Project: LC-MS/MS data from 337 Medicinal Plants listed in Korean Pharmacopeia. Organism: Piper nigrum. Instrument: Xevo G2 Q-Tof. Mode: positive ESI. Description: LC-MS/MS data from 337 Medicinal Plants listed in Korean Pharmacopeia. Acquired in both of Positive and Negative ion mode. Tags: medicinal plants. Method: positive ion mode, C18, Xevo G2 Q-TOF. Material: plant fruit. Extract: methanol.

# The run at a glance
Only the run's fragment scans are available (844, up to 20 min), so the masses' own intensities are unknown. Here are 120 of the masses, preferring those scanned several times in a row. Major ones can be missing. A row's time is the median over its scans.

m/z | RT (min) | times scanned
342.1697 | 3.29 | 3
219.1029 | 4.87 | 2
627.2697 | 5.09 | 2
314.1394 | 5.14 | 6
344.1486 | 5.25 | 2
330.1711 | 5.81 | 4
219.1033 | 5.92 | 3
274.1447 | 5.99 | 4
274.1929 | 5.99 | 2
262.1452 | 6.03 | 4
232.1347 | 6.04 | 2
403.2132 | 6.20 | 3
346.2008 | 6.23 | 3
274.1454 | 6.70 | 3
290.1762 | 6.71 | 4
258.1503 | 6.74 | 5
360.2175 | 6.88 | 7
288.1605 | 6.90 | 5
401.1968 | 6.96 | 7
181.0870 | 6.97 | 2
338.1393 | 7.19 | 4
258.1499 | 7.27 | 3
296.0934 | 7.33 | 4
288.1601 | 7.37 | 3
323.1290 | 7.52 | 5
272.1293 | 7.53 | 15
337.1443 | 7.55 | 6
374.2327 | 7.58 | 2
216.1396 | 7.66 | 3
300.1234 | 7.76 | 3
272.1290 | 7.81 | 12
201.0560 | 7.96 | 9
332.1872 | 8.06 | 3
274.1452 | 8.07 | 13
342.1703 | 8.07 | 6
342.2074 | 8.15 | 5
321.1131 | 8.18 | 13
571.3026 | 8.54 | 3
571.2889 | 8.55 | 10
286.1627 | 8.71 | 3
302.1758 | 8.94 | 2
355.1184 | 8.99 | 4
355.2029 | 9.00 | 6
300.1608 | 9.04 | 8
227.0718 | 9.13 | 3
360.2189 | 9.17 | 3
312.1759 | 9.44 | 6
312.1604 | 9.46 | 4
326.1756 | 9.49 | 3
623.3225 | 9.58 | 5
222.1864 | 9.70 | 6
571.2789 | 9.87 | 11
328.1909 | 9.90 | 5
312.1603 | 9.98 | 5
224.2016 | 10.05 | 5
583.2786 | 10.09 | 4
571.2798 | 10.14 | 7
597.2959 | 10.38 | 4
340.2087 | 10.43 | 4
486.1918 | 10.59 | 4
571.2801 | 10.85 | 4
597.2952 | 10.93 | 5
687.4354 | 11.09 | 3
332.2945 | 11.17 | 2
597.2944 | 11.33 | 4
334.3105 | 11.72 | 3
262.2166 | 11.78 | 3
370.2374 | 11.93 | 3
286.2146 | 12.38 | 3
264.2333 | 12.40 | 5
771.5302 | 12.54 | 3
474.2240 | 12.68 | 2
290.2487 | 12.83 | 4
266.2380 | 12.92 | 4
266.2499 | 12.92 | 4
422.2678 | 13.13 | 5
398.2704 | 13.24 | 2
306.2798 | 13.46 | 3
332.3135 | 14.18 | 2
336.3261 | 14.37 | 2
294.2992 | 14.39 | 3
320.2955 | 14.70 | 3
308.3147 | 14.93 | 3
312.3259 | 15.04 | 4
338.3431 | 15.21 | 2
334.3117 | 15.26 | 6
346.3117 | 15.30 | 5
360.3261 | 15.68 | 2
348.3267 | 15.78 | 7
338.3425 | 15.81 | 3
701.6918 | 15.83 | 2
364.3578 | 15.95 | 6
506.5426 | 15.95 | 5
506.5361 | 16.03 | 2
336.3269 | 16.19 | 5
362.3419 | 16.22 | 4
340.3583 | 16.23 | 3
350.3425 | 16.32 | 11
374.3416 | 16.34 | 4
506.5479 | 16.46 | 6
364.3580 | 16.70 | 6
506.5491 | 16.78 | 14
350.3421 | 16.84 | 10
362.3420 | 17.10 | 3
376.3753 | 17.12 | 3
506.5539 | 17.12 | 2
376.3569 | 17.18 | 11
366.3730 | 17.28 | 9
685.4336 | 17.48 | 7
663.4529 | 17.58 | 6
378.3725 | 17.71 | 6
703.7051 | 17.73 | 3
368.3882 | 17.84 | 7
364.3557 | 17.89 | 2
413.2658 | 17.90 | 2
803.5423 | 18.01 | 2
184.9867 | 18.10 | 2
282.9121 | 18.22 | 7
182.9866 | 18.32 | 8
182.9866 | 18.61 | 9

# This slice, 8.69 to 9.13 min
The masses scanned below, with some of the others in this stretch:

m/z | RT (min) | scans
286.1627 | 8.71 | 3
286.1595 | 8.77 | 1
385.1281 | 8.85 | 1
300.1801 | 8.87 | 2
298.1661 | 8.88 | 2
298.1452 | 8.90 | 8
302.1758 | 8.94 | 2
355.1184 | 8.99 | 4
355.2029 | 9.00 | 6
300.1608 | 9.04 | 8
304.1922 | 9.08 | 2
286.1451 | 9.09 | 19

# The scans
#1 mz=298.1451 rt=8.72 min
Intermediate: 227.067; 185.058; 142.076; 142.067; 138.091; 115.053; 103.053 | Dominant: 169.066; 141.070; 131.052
Likely formula C18H19NO3 ([M+H]+, ion C18H20NO3+).
Annotated peaks:
- 141.070 = C11H9+
- 142.067 = C10H8N+
- 169.066 = C12H9O+

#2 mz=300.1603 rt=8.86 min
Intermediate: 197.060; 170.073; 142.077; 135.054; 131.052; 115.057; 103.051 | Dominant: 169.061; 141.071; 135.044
Ion formula C18H22NO3+; adduct and structure open. Class: Benzodioxoles.
Annotated peaks:
- 135.044 = C8H7O2+
- 141.071 = C11H9+
- 197.060 = C13H9O2+

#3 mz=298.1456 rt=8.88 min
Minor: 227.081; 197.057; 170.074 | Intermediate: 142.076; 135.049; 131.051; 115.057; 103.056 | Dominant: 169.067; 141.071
Tentative composition C18H20NO3+.
Annotated peaks:
- 103.056 = C8H7+
- 131.051 = C9H7O+
- 141.071 = C11H9+
- 169.067 = C12H9O+

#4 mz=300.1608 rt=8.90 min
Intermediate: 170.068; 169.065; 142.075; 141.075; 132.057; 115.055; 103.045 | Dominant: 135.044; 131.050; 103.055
Tentative composition C18H22NO3+.
Annotated peaks:
- 103.055 = C8H7+
- 115.055 = C9H7+
- 131.050 = C9H7O+
- 135.044 = C8H7O2+
- 169.065 = C12H9O+

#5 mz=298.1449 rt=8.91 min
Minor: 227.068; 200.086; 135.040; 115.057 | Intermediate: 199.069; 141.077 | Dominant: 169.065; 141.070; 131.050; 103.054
Tentative composition C18H20NO3+.
Annotated peaks:
- 103.054 = C8H7+
- 131.050 = C9H7O+
- 141.070 = C11H9+
- 169.065 = C12H9O+

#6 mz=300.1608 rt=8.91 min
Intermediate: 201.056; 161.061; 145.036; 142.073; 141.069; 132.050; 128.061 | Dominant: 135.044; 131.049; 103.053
Tentative composition C18H22NO3+.

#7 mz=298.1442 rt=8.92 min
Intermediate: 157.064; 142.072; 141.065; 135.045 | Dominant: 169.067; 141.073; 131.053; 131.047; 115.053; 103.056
Tentative composition C18H20NO3+. Some main peaks are unassigned, so the spectrum may be mixed.

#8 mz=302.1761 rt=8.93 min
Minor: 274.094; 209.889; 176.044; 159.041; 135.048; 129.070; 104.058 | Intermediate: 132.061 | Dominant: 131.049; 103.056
Tentative composition C18H24NO3+.
Annotated peaks:
- 103.056 = C8H7+
- 129.070 = C10H9+
- 131.049 = C9H7O+

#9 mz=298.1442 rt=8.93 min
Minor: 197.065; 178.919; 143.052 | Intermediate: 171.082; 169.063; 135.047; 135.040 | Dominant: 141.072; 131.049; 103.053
Ion formula C18H20NO3+; adduct and structure open.
Annotated peaks:
- 103.053 = C8H7+
- 131.049 = C9H7O+
- 141.072 = C11H9+
- 171.082 = C12H11O+

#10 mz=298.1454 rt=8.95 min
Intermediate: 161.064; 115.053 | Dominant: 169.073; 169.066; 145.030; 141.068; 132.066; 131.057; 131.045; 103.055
Tentative composition C18H20NO3+.

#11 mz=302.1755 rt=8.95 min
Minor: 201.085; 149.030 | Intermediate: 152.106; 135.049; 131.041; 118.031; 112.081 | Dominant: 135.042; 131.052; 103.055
Tentative composition C18H24NO3+. Some main peaks are unassigned, so the spectrum may be mixed.

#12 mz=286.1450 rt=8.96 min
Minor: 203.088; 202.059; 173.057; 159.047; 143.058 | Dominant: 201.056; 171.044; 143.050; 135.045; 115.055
Piperine, C17H19NO3, [M+H]+, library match (level 2). SMILES O=C(C=CC=Cc1ccc2c(c1)OCO2)N1CCCCC1. Class: Alkaloids and derivatives.
Annotated peaks:
- 115.055 = C9H7+
- 135.045 = C8H7O2+
- 143.050 = C10H7O+
- 171.044 = C11H7O2+
- 201.056 = C12H9O3+ (*C(=O)C=CC=Cc1ccc2c(c1)OCO2)

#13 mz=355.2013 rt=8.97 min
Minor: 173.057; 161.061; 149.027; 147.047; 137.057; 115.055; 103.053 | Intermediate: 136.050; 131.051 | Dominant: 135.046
Tentative composition C21H27N2O3+.
Annotated peaks:
- 131.051 = C9H7O+
- 135.046 = C8H7O2+

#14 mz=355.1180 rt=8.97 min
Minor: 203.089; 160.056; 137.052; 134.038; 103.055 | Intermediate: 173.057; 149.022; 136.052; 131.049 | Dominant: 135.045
Likely formula C20H18O6 ([M+H]+, ion C20H19O6+).
Ranked candidates for C20H18O6 [M+H]+:
- Hinokinin, O=C1OCC(Cc2ccc3c(c2)OCO3)C1Cc1ccc2c(c1)OCO2 0.20
- Sesamin, c1cc2c(cc1C1OCC3C(c4ccc5c(c4)OCO5)OCC13)OCO2 0.18
- c1cc2c(cc1C1OCC3(c4ccc5c(c4)OCO5)COCC13)OCO2 0.05
- 4,5-bis(1,3-benzodioxol-5-ylmethyl)oxolan-3-one, O=C1COC(Cc2ccc3c(c2)OCO3)C1Cc1ccc2c(c1)OCO2 0.04
- c1cc2c(c(C3OCC4C(c5cccc6c5OCO6)OCC34)c1)OCO2 0.04
- something else 0.49
Annotated peaks:
- 103.055 = C8H7+
- 131.049 = C9H7O+
- 135.045 = C8H7O2+

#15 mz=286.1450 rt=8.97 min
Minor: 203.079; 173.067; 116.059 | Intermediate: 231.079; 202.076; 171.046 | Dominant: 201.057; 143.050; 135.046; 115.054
Tentative: Piperine (C17H19NO3, [M+H]+), O=C(C=CC=Cc1ccc2c(c1)OCO2)N1CCCCC1, or a close isomer. Compound class: Alkaloids and derivatives.
Annotated peaks:
- 115.054 = C9H7+
- 135.046 = C8H7O2+
- 143.050 = C10H7O+
- 171.046 = C11H7O2+
- 201.057 = C12H9O3+

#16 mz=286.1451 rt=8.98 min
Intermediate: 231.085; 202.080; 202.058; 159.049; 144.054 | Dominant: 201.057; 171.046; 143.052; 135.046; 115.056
[M+H]+ of C17H19NO3. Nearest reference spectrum Piperine, O=C(C=CC=Cc1ccc2c(c1)OCO2)N1CCCCC1; the fit is partial, so an isomer is as likely. (Alkaloids and derivatives).
Annotated peaks:
- 115.056 = C9H7+
- 135.046 = C8H7O2+
- 171.046 = C11H7O2+
- 201.057 = C12H9O3+

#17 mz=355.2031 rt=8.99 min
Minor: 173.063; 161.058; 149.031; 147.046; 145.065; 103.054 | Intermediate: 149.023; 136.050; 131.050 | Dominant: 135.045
Tentative composition C21H27N2O3+. This scan alone may not settle the call.
Annotated peaks:
- 103.054 = C8H7+
- 131.050 = C9H7O+
- 135.045 = C8H7O2+
- 147.046 = C9H7O2+
- 149.023 = C8H5O3+

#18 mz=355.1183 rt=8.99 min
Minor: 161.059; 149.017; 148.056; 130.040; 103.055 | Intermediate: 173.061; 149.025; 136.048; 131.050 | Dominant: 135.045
Likely formula C20H18O6 ([M+H]+, ion C20H19O6+).
Ranked candidates for C20H18O6 [M+H]+:
- Hinokinin, O=C1OCC(Cc2ccc3c(c2)OCO3)C1Cc1ccc2c(c1)OCO2 0.20
- Sesamin, c1cc2c(cc1C1OCC3C(c4ccc5c(c4)OCO5)OCC13)OCO2 0.18
- c1cc2c(cc1C1OCC3(c4ccc5c(c4)OCO5)COCC13)OCO2 0.05
- 4,5-bis(1,3-benzodioxol-5-ylmethyl)oxolan-3-one, O=C1COC(Cc2ccc3c(c2)OCO3)C1Cc1ccc2c(c1)OCO2 0.04
- c1cc2c(c(C3OCC4C(c5cccc6c5OCO6)OCC34)c1)OCO2 0.04
- something else 0.49
Annotated peaks:
- 103.055 = C8H7+
- 131.050 = C9H7O+
- 135.045 = C8H7O2+
- 149.025 = C8H5O3+
- 173.061 = C11H9O2+

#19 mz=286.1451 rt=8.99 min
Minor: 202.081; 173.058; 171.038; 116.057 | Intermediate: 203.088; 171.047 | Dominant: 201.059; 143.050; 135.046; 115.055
Formula C17H19NO3, ion [M+H]+. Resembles Piperine (O=C(C=CC=Cc1ccc2c(c1)OCO2)N1CCCCC1) but not peak for peak; possibly an isomer. Compound class: Alkaloids and derivatives.
Annotated peaks:
- 115.055 = C9H7+
- 135.046 = C8H7O2+
- 143.050 = C10H7O+

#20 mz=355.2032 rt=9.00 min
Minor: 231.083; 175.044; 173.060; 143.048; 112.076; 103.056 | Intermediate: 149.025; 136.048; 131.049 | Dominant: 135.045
Tentative composition C21H27N2O3+.
Annotated peaks:
- 103.056 = C8H7+
- 131.049 = C9H7O+
- 135.045 = C8H7O2+
- 149.025 = C8H5O3+
- 173.060 = C11H9O2+

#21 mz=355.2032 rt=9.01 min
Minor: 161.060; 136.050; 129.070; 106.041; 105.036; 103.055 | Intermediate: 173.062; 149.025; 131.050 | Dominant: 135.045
Tentative composition C21H27N2O3+. This scan alone may not settle the call.
Annotated peaks:
- 103.055 = C8H7+
- 129.070 = C10H9+
- 131.050 = C9H7O+
- 135.045 = C8H7O2+
- 149.025 = C8H5O3+
- 161.060 = C10H9O2+
- 173.062 = C11H9O2+

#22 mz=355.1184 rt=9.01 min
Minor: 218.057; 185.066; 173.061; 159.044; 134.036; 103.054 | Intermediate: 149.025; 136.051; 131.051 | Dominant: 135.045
Likely formula C20H18O6 ([M+H]+, ion C20H19O6+).
Ranked candidates for C20H18O6 [M+H]+:
- Hinokinin, O=C1OCC(Cc2ccc3c(c2)OCO3)C1Cc1ccc2c(c1)OCO2 0.20
- Sesamin, c1cc2c(cc1C1OCC3C(c4ccc5c(c4)OCO5)OCC13)OCO2 0.18
- c1cc2c(cc1C1OCC3(c4ccc5c(c4)OCO5)COCC13)OCO2 0.05
- 4,5-bis(1,3-benzodioxol-5-ylmethyl)oxolan-3-one, O=C1COC(Cc2ccc3c(c2)OCO3)C1Cc1ccc2c(c1)OCO2 0.04
- c1cc2c(c(C3OCC4C(c5cccc6c5OCO6)OCC34)c1)OCO2 0.04
- something else 0.49
Annotated peaks:
- 103.054 = C8H7+
- 131.051 = C9H7O+
- 135.045 = C8H7O2+
- 149.025 = C8H5O3+
- 159.044 = C10H7O2+
- 173.061 = C11H9O2+

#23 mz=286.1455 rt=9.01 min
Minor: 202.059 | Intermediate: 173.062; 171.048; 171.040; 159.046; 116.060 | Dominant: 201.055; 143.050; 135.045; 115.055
Formula C17H19NO3, ion [M+H]+. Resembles Piperine (O=C(C=CC=Cc1ccc2c(c1)OCO2)N1CCCCC1) but not peak for peak; possibly an isomer. Belongs to Alkaloids and derivatives.
Annotated peaks:
- 115.055 = C9H7+
- 135.045 = C8H7O2+
- 143.050 = C10H7O+
- 159.046 = C10H7O2+
- 173.062 = C11H9O2+
- 201.055 = C12H9O3+

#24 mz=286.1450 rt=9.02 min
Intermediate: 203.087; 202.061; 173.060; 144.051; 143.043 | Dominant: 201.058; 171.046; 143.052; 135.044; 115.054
Tentative: Piperine (C17H19NO3, [M+H]+), O=C(C=CC=Cc1ccc2c(c1)OCO2)N1CCCCC1, or a close isomer. Compound class: Alkaloids and derivatives.
Annotated peaks:
- 115.054 = C9H7+
- 135.044 = C8H7O2+
- 171.046 = C11H7O2+
- 173.060 = C11H9O2+

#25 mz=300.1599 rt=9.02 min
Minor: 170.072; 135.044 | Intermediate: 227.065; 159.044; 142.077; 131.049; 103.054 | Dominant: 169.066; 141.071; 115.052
Tentative composition C18H22NO3+.
Annotated peaks:
- 103.054 = C8H7+
- 131.049 = C9H7O+
- 135.044 = C8H7O2+
- 141.071 = C11H9+
- 159.044 = C10H7O2+
- 169.066 = C12H9O+

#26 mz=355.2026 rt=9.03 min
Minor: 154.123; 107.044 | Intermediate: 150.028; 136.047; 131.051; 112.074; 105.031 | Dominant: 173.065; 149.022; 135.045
Tentative composition C21H27N2O3+. This scan alone may not settle the call.

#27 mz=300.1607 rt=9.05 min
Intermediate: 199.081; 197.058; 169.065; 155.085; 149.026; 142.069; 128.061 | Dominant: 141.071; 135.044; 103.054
Likely formula C18H21NO3 ([M+H]+, ion C18H22NO3+).
Annotated peaks:
- 103.054 = C8H7+
- 135.044 = C8H7O2+
- 141.071 = C11H9+
- 155.085 = C12H11+
- 169.065 = C12H9O+

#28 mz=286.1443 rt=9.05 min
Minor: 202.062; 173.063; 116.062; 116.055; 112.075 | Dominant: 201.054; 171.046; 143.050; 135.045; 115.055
[M+H]+ of Piperine (C17H19NO3); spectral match. O=C(C=CC=Cc1ccc2c(c1)OCO2)N1CCCCC1. Class: Alkaloids and derivatives.
Annotated peaks:
- 112.075 = C6H10NO+ (*C(=O)N1CCCCC1)
- 115.055 = C9H7+
- 135.045 = C8H7O2+
- 143.050 = C10H7O+
- 171.046 = C11H7O2+
- 201.054 = C12H9O3+ (*C(=O)C=CC=Cc1ccc2c(c1)OCO2)

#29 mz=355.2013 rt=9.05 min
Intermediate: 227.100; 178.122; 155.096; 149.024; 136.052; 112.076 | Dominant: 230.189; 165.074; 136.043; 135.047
Tentative composition C21H27N2O3+. This scan alone may not settle the call.

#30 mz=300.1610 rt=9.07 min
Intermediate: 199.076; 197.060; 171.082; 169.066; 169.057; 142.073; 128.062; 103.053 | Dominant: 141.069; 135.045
Tentative composition C18H22NO3+. Class: Benzodioxoles.
Annotated peaks:
- 103.053 = C8H7+
- 135.045 = C8H7O2+
- 169.066 = C12H9O+
- 171.082 = C12H11O+
- 197.060 = C13H9O2+
- 199.076 = C13H11O2+

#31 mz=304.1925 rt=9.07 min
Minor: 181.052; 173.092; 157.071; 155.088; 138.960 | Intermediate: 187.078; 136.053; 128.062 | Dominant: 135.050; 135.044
Tentative composition C18H26NO3+.
Annotated peaks:
- 135.044 = C8H7O2+
- 155.088 = C12H11+
- 187.078 = C12H11O2+

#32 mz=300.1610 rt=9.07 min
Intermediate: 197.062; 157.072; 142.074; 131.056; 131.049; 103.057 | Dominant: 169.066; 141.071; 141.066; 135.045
Tentative composition C18H22NO3+.
Annotated peaks:
- 131.049 = C9H7O+
- 135.045 = C8H7O2+
- 141.071 = C11H9+
- 169.066 = C12H9O+
- 197.062 = C13H9O2+

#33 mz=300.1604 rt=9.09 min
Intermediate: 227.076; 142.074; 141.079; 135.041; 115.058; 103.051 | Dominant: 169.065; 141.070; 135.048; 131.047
Tentative composition C18H22NO3+. This scan alone may not settle the call. Some main peaks are unassigned, so the spectrum may be mixed.

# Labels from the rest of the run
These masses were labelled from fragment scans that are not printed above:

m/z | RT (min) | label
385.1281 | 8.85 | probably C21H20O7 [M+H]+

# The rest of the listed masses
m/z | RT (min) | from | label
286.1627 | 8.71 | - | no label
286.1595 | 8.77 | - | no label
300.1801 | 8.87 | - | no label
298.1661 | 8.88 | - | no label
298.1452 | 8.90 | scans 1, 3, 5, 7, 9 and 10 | probably C18H19NO3 [M+H]+
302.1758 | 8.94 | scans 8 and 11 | tentatively C18H24NO3+
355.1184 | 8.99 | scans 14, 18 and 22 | probably C20H18O6 [M+H]+
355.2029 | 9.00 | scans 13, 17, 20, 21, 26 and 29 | tentatively C21H27N2O3+
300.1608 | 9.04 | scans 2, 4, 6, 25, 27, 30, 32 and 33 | probably C18H21NO3 [M+H]+
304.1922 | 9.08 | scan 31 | tentatively C18H26NO3+
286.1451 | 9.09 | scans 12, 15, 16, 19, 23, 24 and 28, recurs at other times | putatively Piperine, C17H19NO3 [M+H]+ (perhaps background, or a peak's tail)